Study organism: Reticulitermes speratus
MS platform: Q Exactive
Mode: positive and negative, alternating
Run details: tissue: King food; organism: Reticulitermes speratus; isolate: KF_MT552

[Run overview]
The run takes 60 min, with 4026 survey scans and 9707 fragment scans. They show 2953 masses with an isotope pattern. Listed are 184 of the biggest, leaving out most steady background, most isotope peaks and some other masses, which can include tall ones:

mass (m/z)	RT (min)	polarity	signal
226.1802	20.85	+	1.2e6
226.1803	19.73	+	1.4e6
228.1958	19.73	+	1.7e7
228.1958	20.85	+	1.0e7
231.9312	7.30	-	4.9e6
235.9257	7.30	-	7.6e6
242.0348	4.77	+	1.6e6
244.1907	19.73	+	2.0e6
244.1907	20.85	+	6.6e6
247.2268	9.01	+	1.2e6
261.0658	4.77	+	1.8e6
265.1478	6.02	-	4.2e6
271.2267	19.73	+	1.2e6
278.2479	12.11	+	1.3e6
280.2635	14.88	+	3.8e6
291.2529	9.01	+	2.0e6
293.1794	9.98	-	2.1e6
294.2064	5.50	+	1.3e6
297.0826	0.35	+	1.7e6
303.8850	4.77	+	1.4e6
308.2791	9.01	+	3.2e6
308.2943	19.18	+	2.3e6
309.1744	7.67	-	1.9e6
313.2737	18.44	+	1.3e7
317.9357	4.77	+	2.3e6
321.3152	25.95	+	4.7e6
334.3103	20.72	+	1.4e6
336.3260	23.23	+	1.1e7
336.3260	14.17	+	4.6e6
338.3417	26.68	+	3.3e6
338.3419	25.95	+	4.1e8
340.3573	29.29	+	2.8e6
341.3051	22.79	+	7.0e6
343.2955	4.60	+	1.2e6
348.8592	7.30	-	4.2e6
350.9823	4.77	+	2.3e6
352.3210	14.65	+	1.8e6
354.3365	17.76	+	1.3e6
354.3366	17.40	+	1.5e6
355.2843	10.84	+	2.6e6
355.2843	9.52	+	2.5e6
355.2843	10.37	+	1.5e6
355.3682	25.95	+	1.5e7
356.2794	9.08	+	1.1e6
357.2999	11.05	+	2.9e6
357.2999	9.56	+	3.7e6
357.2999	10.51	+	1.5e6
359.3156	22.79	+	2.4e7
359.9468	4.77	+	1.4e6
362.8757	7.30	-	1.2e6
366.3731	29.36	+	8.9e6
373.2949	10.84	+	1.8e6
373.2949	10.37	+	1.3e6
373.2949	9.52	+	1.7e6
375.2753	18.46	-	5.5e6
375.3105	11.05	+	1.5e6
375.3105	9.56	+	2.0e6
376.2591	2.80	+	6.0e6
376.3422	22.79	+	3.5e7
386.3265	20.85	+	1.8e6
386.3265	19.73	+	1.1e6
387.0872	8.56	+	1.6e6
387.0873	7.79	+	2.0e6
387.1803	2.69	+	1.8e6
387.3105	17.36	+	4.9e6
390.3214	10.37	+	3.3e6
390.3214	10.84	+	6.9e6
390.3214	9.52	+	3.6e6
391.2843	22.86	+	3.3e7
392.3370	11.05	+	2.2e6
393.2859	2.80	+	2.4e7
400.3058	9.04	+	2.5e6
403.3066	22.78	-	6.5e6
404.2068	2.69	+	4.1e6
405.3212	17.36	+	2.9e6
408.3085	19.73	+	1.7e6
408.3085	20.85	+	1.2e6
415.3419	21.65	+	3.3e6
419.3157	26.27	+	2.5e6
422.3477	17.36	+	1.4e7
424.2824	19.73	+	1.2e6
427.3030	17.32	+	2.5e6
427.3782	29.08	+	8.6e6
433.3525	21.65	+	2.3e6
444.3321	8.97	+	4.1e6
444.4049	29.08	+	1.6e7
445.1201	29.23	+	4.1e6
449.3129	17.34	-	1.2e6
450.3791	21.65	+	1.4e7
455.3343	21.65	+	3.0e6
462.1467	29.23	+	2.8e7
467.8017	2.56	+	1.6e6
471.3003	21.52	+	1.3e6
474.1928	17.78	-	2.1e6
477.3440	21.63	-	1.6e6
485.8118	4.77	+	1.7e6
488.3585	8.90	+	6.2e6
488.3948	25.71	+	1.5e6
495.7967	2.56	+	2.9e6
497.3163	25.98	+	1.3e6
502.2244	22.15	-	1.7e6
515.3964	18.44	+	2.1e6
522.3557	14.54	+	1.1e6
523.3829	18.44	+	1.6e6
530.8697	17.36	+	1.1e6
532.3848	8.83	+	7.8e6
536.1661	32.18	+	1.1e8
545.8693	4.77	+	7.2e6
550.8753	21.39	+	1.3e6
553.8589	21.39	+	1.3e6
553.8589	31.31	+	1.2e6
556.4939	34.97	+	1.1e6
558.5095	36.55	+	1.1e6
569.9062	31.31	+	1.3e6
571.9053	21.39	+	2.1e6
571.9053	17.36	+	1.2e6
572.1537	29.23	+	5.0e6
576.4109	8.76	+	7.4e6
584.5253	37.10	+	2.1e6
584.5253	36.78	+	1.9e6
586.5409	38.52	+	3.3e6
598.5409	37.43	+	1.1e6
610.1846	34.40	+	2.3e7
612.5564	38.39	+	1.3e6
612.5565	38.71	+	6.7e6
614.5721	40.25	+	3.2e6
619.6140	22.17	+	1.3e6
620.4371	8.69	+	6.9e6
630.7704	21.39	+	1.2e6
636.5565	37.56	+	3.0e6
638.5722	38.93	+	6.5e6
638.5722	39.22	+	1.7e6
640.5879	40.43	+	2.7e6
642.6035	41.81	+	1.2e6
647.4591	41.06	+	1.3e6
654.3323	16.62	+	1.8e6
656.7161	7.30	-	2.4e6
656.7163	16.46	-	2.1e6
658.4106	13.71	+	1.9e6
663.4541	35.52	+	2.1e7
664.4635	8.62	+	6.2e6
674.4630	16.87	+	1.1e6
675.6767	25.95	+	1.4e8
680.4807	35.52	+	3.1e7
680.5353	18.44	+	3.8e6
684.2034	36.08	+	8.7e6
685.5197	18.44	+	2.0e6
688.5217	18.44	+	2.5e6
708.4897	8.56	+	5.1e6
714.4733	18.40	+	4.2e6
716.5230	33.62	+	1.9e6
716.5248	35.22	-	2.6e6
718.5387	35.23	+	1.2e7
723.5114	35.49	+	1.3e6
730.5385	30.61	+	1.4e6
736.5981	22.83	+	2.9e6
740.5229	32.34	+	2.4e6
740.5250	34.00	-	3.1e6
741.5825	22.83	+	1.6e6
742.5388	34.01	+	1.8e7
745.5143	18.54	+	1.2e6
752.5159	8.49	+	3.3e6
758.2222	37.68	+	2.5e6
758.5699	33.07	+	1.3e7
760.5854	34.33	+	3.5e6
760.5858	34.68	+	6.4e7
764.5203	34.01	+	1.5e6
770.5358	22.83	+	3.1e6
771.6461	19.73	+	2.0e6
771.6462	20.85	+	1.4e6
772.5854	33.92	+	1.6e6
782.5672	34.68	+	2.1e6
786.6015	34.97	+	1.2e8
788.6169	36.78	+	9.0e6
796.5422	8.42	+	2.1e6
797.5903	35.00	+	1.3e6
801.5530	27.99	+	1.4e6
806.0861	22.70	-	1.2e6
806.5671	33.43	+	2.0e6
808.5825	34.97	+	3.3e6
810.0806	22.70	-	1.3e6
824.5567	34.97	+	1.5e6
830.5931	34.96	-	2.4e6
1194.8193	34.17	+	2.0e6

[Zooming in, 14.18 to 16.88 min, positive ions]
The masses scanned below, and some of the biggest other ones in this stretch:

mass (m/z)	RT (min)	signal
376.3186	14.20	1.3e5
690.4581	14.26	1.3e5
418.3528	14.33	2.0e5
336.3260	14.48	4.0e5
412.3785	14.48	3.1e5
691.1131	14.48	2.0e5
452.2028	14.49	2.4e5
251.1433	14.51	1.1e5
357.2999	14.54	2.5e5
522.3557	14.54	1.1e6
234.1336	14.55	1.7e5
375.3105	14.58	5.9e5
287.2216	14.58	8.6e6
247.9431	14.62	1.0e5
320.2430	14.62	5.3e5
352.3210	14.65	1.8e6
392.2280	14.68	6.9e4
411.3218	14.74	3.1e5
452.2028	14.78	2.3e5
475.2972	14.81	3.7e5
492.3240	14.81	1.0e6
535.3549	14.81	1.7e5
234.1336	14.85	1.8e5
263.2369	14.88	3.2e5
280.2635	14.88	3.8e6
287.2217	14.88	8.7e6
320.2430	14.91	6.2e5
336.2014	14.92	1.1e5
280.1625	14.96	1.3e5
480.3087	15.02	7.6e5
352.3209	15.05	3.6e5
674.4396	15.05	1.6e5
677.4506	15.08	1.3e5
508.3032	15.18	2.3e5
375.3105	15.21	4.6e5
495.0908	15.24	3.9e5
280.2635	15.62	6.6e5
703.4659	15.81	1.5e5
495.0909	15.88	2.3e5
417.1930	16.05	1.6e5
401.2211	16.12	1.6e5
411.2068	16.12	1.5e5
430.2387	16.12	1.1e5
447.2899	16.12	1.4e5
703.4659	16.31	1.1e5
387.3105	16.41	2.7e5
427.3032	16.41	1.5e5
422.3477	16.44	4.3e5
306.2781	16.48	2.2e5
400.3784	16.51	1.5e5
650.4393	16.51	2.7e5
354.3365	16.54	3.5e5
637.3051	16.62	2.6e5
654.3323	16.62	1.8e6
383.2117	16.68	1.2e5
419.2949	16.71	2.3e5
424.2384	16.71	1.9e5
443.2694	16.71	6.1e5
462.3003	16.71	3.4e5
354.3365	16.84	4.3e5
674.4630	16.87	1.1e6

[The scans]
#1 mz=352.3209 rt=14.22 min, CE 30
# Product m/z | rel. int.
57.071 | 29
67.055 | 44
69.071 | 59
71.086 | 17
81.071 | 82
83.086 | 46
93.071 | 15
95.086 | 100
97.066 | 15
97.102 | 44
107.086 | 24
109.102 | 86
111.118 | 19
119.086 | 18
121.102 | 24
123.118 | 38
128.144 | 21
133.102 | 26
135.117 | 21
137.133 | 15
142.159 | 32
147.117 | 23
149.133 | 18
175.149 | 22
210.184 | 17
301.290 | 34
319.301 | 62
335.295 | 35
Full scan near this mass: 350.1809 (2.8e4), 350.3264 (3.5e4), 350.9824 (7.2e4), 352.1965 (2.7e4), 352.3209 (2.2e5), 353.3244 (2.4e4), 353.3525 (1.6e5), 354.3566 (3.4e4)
The ion is C22H42NO2+. Estimated probability 1.00. Likely class: Fatty Acyls.

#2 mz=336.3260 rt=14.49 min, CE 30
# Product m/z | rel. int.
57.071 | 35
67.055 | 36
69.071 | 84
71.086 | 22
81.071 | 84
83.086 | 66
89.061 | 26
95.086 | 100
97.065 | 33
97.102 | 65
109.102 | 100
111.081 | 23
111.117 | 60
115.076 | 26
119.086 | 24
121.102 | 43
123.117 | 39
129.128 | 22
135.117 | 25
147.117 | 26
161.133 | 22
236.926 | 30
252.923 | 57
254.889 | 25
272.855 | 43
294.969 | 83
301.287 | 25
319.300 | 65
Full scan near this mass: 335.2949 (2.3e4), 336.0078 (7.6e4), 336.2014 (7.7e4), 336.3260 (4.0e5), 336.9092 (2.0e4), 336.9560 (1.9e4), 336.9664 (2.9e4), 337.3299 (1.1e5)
The ion is C22H42NO+. Estimated probability 0.97.

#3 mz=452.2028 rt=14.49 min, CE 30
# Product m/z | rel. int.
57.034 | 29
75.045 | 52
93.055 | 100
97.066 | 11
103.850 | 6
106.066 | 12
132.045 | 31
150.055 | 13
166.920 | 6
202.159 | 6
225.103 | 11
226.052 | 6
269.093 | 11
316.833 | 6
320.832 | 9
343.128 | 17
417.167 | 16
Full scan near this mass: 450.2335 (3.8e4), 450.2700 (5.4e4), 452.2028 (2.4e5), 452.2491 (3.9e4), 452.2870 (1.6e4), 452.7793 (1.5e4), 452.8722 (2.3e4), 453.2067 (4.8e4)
Likely formula C21H26N2O8 ([M+NH4]+, ion C21H30N3O8+). Estimated probability 0.94. Likely class: Benzene and substituted derivatives.
Possible structures for C21H26N2O8 [M+NH4]+ (probability):
  O=C(Nc1ccc(Cc2ccc(NC(=O)OCC(O)CO)cc2)cc1)OCC(O)CO (in silico): 0.21
  O=C(Nc1ccc(Cc2ccc(NC(=O)OC(CO)CO)cc2)cc1)OC(CO)CO: 0.06
  not listed: 0.73

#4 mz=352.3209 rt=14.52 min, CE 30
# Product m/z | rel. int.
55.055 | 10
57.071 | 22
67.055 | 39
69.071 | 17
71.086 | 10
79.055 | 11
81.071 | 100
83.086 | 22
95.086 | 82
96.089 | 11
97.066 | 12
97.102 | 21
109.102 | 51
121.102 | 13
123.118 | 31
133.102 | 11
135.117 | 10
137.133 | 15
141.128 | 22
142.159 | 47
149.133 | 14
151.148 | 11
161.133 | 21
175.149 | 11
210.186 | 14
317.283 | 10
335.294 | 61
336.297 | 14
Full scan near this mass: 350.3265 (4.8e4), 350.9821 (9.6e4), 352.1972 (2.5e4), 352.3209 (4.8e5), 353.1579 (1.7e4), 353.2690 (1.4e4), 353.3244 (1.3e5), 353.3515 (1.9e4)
The ion is C22H42NO2+. Estimated probability 1.00. Likely class: Fatty Acyls.

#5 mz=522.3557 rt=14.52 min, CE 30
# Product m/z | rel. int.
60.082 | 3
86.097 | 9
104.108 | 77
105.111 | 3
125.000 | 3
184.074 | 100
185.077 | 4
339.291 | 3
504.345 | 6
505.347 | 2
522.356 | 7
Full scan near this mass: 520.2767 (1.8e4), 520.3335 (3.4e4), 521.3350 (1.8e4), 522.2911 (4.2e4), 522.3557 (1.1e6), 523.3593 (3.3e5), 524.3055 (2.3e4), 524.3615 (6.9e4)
lysophosphatidylcholine; LPC 18:1; C26H52NO7P; [M+H]+.

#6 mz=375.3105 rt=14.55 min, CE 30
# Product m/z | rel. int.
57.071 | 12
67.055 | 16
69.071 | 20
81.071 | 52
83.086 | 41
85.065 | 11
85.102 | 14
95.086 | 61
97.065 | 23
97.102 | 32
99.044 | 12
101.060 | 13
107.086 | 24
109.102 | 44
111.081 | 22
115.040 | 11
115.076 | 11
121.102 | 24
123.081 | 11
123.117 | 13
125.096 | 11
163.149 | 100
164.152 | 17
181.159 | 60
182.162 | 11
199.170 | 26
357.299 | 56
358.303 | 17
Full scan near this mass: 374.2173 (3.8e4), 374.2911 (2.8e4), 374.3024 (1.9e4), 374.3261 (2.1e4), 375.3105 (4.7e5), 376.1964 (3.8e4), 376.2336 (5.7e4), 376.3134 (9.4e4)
Likely formula C21H42O5 ([M+H]+, ion C21H43O5+). Estimated probability 0.93.

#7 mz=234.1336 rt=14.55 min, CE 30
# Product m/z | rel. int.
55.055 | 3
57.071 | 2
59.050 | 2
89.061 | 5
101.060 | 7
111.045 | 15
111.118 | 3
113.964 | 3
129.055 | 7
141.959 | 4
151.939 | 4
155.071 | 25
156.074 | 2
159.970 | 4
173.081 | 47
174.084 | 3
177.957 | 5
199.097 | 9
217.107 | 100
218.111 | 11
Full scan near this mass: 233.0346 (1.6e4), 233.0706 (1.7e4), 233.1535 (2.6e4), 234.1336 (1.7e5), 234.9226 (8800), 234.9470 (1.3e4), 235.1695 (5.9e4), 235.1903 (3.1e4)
The ion is C10H20NO5+. Estimated probability 1.00.

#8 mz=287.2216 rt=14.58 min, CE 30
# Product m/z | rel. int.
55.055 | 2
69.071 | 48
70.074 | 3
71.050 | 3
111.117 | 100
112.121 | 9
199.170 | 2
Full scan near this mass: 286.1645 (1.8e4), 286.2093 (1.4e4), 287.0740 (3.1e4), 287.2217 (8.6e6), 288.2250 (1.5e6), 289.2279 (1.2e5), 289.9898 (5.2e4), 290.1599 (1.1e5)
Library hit: 2,2,4-Trimethyl-1,3-pentadienol diisobutyrate; C16H30O4; [M+H]+; CC(C)C(=O)OCC(C)(C)C(OC(=O)C(C)C)C(C)C. (Organic acids and derivatives / Carboxylic acids and derivatives)

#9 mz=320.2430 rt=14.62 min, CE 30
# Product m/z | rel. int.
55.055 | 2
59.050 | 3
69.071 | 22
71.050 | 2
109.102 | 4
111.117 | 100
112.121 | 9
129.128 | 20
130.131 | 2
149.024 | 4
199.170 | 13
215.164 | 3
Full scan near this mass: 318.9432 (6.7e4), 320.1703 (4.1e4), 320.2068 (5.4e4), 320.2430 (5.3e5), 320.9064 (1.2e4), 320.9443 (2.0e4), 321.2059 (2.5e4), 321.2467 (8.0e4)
Likely formula C16H30O5 ([M+NH4]+, ion C16H34NO5+). Estimated probability 0.95.

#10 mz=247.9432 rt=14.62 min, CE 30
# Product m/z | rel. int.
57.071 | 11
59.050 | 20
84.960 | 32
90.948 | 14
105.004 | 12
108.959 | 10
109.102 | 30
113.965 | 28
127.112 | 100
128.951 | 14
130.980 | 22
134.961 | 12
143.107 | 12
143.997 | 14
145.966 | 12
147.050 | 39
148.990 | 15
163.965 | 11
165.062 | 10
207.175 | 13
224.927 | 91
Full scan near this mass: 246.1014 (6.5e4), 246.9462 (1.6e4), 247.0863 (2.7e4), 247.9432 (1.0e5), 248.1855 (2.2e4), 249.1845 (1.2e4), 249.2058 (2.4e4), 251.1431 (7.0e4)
Likely iron adduct ion: FeC6H8O5S+. Estimated probability 0.69.

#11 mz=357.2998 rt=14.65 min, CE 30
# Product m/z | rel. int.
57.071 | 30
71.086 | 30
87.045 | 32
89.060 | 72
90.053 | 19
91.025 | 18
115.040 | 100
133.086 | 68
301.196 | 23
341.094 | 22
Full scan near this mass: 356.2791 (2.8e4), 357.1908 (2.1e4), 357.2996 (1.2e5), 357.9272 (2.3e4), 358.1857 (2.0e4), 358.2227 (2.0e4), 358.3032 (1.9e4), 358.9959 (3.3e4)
Likely formula C21H40O4 ([M+H]+, ion C21H41O4+). Estimated probability 0.97. Likely class: Fatty Acyls.
Possible structures for C21H40O4 [M+H]+ (probability):
  5-hexadecoxy-5-oxopentanoic acid, CCCCCCCCCCCCCCCCOC(=O)CCCC(=O)O: 0.14
  bis(2-ethylhexyl) pentanedioate, CCCCC(CC)COC(=O)CCCC(=O)OCC(CC)CCCC: 0.07
  not listed: 0.79

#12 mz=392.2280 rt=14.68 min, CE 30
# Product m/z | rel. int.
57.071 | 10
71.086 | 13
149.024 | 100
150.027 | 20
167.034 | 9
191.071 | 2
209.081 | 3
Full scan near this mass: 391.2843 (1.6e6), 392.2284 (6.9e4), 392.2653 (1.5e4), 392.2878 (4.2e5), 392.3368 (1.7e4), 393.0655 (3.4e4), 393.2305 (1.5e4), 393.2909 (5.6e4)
Tentative composition C18H34NO8+. This spectrum alone may not be enough to confirm it. Estimated probability 0.68. The spectrum may be mixed.

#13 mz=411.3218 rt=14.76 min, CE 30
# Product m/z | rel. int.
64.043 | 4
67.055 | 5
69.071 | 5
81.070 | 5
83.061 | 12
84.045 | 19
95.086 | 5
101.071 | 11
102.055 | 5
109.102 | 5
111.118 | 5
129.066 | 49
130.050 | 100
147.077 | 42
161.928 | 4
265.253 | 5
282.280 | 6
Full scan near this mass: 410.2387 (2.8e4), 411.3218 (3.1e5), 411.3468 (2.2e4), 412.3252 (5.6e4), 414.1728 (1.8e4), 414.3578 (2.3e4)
Likely formula C23H42N2O4 ([M+H]+, ion C23H43N2O4+). Estimated probability 0.98. Likely class: Carboxylic acids and derivatives.

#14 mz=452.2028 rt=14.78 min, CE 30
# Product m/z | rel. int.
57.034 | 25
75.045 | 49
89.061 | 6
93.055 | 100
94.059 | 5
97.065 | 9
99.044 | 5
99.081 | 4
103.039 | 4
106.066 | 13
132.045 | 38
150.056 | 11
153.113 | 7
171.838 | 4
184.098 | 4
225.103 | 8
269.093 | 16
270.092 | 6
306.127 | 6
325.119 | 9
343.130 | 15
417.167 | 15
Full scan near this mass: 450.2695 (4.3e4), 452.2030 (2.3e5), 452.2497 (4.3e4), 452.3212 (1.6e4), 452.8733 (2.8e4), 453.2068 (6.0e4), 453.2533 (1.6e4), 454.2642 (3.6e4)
Likely formula C21H26N2O8 ([M+NH4]+, ion C21H30N3O8+). Estimated probability 0.93. Likely class: Benzene and substituted derivatives.
Possible structures for C21H26N2O8 [M+NH4]+ (probability):
  O=C(Nc1ccc(Cc2ccc(NC(=O)OCC(O)CO)cc2)cc1)OCC(O)CO (in silico): 0.21
  O=C(Nc1ccc(Cc2ccc(NC(=O)OC(CO)CO)cc2)cc1)OC(CO)CO: 0.06
  not listed: 0.73

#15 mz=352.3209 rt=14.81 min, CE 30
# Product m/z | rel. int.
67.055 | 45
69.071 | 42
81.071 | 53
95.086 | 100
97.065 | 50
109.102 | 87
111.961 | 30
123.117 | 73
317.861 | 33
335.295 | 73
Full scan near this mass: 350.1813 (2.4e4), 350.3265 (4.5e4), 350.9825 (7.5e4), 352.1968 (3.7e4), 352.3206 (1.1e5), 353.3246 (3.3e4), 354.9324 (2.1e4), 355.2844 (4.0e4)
The ion is C22H42NO2+. Estimated probability 1.00.

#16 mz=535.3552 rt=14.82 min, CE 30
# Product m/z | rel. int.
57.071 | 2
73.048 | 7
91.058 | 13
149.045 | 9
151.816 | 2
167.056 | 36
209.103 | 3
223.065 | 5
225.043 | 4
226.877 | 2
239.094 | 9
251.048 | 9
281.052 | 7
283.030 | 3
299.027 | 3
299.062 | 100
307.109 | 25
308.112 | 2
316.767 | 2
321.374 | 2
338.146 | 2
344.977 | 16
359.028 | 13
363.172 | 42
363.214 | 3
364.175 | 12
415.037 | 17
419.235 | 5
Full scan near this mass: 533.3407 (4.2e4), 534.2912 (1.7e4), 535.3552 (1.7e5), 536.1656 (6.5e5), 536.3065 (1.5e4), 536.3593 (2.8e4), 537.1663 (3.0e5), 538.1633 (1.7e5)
Reads as siloxane background ion. Estimated probability 0.95.

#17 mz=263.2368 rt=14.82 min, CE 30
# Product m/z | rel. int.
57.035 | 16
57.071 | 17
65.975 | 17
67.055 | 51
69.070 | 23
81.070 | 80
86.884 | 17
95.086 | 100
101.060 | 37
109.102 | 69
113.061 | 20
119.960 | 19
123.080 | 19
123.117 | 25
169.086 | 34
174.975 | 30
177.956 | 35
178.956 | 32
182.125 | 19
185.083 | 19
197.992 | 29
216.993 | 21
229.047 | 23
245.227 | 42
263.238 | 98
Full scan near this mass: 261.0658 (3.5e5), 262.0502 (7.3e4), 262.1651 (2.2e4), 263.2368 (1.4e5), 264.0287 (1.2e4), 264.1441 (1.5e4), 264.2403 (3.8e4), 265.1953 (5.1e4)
The ion is C18H31O+. Estimated probability 0.94.

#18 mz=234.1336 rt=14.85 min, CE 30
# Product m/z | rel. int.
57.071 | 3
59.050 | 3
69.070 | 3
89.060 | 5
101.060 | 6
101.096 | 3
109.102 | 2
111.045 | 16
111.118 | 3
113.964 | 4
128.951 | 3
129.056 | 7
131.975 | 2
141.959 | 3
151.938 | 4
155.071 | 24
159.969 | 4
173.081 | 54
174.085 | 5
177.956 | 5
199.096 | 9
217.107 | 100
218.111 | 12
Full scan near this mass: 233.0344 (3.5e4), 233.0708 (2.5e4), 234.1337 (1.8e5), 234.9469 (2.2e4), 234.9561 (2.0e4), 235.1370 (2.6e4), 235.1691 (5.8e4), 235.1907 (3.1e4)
The ion is C10H20NO5+. Estimated probability 1.00.

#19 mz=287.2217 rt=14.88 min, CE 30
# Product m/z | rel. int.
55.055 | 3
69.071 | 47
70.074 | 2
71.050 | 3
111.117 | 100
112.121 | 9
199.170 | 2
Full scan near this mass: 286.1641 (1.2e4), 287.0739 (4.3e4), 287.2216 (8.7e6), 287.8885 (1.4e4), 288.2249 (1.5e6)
2,2,4-Trimethyl-1,3-pentadienol diisobutyrate, CC(C)C(=O)OCC(C)(C)C(OC(=O)C(C)C)C(C)C; C16H30O4, [M+H]+. No standard was run. Estimated probability 0.93. Likely class: Carboxylic acids and derivatives.
Possible structures for C16H30O4 [M+H]+ (probability):
  2,2,4-Trimethyl-1,3-pentadienol diisobutyrate, CC(C)C(=O)OCC(C)(C)C(OC(=O)C(C)C)C(C)C: 0.93
  not listed: 0.07

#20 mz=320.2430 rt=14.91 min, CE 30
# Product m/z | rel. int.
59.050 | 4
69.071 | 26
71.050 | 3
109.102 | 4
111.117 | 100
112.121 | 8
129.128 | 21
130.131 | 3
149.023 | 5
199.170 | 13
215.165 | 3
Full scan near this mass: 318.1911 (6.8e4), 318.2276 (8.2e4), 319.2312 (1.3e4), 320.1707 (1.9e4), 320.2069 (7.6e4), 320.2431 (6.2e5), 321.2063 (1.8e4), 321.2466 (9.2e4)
Likely formula C16H30O5 ([M+NH4]+, ion C16H34NO5+). Estimated probability 0.95.

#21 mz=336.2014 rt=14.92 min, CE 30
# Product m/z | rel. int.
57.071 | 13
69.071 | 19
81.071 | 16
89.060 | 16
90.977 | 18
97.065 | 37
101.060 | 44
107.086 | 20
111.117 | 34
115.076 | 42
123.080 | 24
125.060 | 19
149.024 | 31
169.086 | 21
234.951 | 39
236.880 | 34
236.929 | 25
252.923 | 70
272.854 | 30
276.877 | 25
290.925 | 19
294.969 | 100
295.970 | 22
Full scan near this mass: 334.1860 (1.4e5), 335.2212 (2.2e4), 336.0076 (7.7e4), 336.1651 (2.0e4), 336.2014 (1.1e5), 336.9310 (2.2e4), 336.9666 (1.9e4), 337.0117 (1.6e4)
Tentative composition C15H30NO7+. Another ion of the same compound would help confirm this. Some main peaks are unassigned, so the spectrum may be mixed. The spectrum may be mixed.

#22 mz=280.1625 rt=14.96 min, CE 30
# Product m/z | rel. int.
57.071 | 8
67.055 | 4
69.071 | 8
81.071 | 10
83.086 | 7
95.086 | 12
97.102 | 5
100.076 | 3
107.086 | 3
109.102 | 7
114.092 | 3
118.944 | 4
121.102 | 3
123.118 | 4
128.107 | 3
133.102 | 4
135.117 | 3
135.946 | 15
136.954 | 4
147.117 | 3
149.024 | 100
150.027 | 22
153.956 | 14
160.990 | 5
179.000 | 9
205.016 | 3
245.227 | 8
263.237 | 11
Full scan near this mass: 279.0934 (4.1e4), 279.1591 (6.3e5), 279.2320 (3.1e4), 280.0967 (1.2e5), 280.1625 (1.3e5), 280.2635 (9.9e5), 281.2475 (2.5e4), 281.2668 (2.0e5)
[M+H]+ of C16H22O4; a weak lead is Dibutyl phthalate, CCCCOC(=O)c1ccccc1C(=O)OCCCC or something close to it. Estimated probability 0.52. Likely class: Benzene and substituted derivatives. What was isolated is the M+1 isotope of that ion. The spectrum may be mixed.

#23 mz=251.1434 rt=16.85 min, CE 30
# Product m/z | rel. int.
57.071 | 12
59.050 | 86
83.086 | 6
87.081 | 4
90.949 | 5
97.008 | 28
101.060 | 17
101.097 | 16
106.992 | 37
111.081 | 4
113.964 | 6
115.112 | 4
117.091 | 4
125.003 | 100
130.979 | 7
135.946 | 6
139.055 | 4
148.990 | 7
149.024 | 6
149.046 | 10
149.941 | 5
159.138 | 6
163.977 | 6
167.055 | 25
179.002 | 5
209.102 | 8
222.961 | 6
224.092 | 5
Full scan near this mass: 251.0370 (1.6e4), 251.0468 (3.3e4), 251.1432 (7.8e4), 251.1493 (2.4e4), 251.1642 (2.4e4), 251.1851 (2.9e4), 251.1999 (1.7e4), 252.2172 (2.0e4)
Unknown. The spectrum may be mixed.

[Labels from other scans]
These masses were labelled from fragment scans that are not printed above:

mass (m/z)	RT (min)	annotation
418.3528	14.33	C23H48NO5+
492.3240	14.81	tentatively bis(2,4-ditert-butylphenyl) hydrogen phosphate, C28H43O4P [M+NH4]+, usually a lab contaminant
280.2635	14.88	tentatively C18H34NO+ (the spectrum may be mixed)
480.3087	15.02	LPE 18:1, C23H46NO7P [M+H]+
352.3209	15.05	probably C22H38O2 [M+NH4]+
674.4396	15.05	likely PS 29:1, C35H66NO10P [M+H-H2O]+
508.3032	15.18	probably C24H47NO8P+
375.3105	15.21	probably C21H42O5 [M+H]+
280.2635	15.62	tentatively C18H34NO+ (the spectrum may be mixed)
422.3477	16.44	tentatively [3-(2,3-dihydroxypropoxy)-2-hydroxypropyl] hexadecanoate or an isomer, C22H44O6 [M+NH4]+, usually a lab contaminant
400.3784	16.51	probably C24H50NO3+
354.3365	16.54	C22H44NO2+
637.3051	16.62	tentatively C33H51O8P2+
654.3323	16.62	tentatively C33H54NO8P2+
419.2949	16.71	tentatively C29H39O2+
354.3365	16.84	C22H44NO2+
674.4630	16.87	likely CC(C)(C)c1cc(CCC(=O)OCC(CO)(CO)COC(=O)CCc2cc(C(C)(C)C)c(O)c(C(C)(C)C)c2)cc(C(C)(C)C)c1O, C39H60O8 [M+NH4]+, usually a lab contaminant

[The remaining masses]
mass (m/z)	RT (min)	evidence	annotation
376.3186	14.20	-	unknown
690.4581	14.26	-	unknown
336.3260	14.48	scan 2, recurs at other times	C22H42NO+ (perhaps background, or a peak's tail)
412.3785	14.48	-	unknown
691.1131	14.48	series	likely a PEG-type polymer or detergent, in a series 44.026 Da apart in neutral mass
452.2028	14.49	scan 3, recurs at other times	probably C21H26N2O8 [M+NH4]+ (perhaps background, or a peak's tail)
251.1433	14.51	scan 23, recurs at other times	unknown (perhaps background, or a peak's tail)
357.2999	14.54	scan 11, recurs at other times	probably C21H40O4 [M+H]+ (perhaps background, or a peak's tail)
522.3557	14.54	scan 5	LPC 18:1, C26H52NO7P [M+H]+
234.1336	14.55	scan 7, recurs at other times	C10H20NO5+ (perhaps background, or a peak's tail)
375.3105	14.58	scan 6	probably C21H42O5 [M+H]+
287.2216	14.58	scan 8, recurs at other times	putatively 2,2,4-Trimethyl-1,3-pentadienol diisobutyrate, C16H30O4 [M+H]+, usually a lab contaminant (perhaps background, or a peak's tail)
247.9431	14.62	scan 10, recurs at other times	probably an iron adduct ion (perhaps background, or a peak's tail)
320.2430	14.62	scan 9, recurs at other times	probably C16H30O5 [M+NH4]+ (perhaps background, or a peak's tail)
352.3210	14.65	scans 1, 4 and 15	C22H42NO2+
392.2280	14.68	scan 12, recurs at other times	tentatively C18H34NO8+ (the spectrum may be mixed) (perhaps background, or a peak's tail)
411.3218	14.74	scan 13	probably C23H42N2O4 [M+H]+
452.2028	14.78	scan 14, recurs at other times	probably C21H26N2O8 [M+NH4]+ (perhaps background, or a peak's tail)
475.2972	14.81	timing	probably [M+H]+ of the molecule that gives 492.3240 (C28H43O4P), usually a lab contaminant
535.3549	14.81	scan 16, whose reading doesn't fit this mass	unknown
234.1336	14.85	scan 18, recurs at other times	C10H20NO5+ (perhaps background, or a peak's tail)
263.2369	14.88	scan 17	C18H31O+
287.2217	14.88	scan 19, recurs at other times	2,2,4-Trimethyl-1,3-pentadienol diisobutyrate, C16H30O4 [M+H]+, usually a lab contaminant (perhaps background, or a peak's tail)
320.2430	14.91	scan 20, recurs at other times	probably C16H30O5 [M+NH4]+ (perhaps background, or a peak's tail)
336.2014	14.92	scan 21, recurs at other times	tentatively C15H30NO7+ (the spectrum may be mixed) (perhaps background, or a peak's tail)
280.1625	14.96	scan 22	perhaps an isotope peak of C16H23O4+
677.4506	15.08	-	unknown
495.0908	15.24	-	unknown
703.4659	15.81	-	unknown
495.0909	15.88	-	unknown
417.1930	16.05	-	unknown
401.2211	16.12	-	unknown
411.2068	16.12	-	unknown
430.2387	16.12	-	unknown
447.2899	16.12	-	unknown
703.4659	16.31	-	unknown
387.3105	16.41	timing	probably [M+H-H2O]+ of the molecule that gives 422.3477 (C22H44O6), usually a lab contaminant
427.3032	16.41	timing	probably [M+Na]+ of the molecule that gives 422.3477 (C22H44O6), usually a lab contaminant
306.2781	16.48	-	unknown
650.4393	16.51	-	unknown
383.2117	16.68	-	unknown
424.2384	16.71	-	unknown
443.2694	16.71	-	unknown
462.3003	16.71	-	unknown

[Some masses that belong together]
- At 14.81 min, 2 masses probably come from one molecule, tentatively bis(2,4-ditert-butylphenyl) hydrogen phosphate (C28H43O4P), usually a lab contaminant: 492.3240 [M+NH4]+ and 475.2972 [M+H]+.
- At 16.44 min, 3 masses probably come from one molecule, tentatively [3-(2,3-dihydroxypropoxy)-2-hydroxypropyl] hexadecanoate or an isomer (C22H44O6), usually a lab contaminant: 422.3477 [M+NH4]+, 427.3032 [M+Na]+ and 387.3105 [M+H-H2O]+.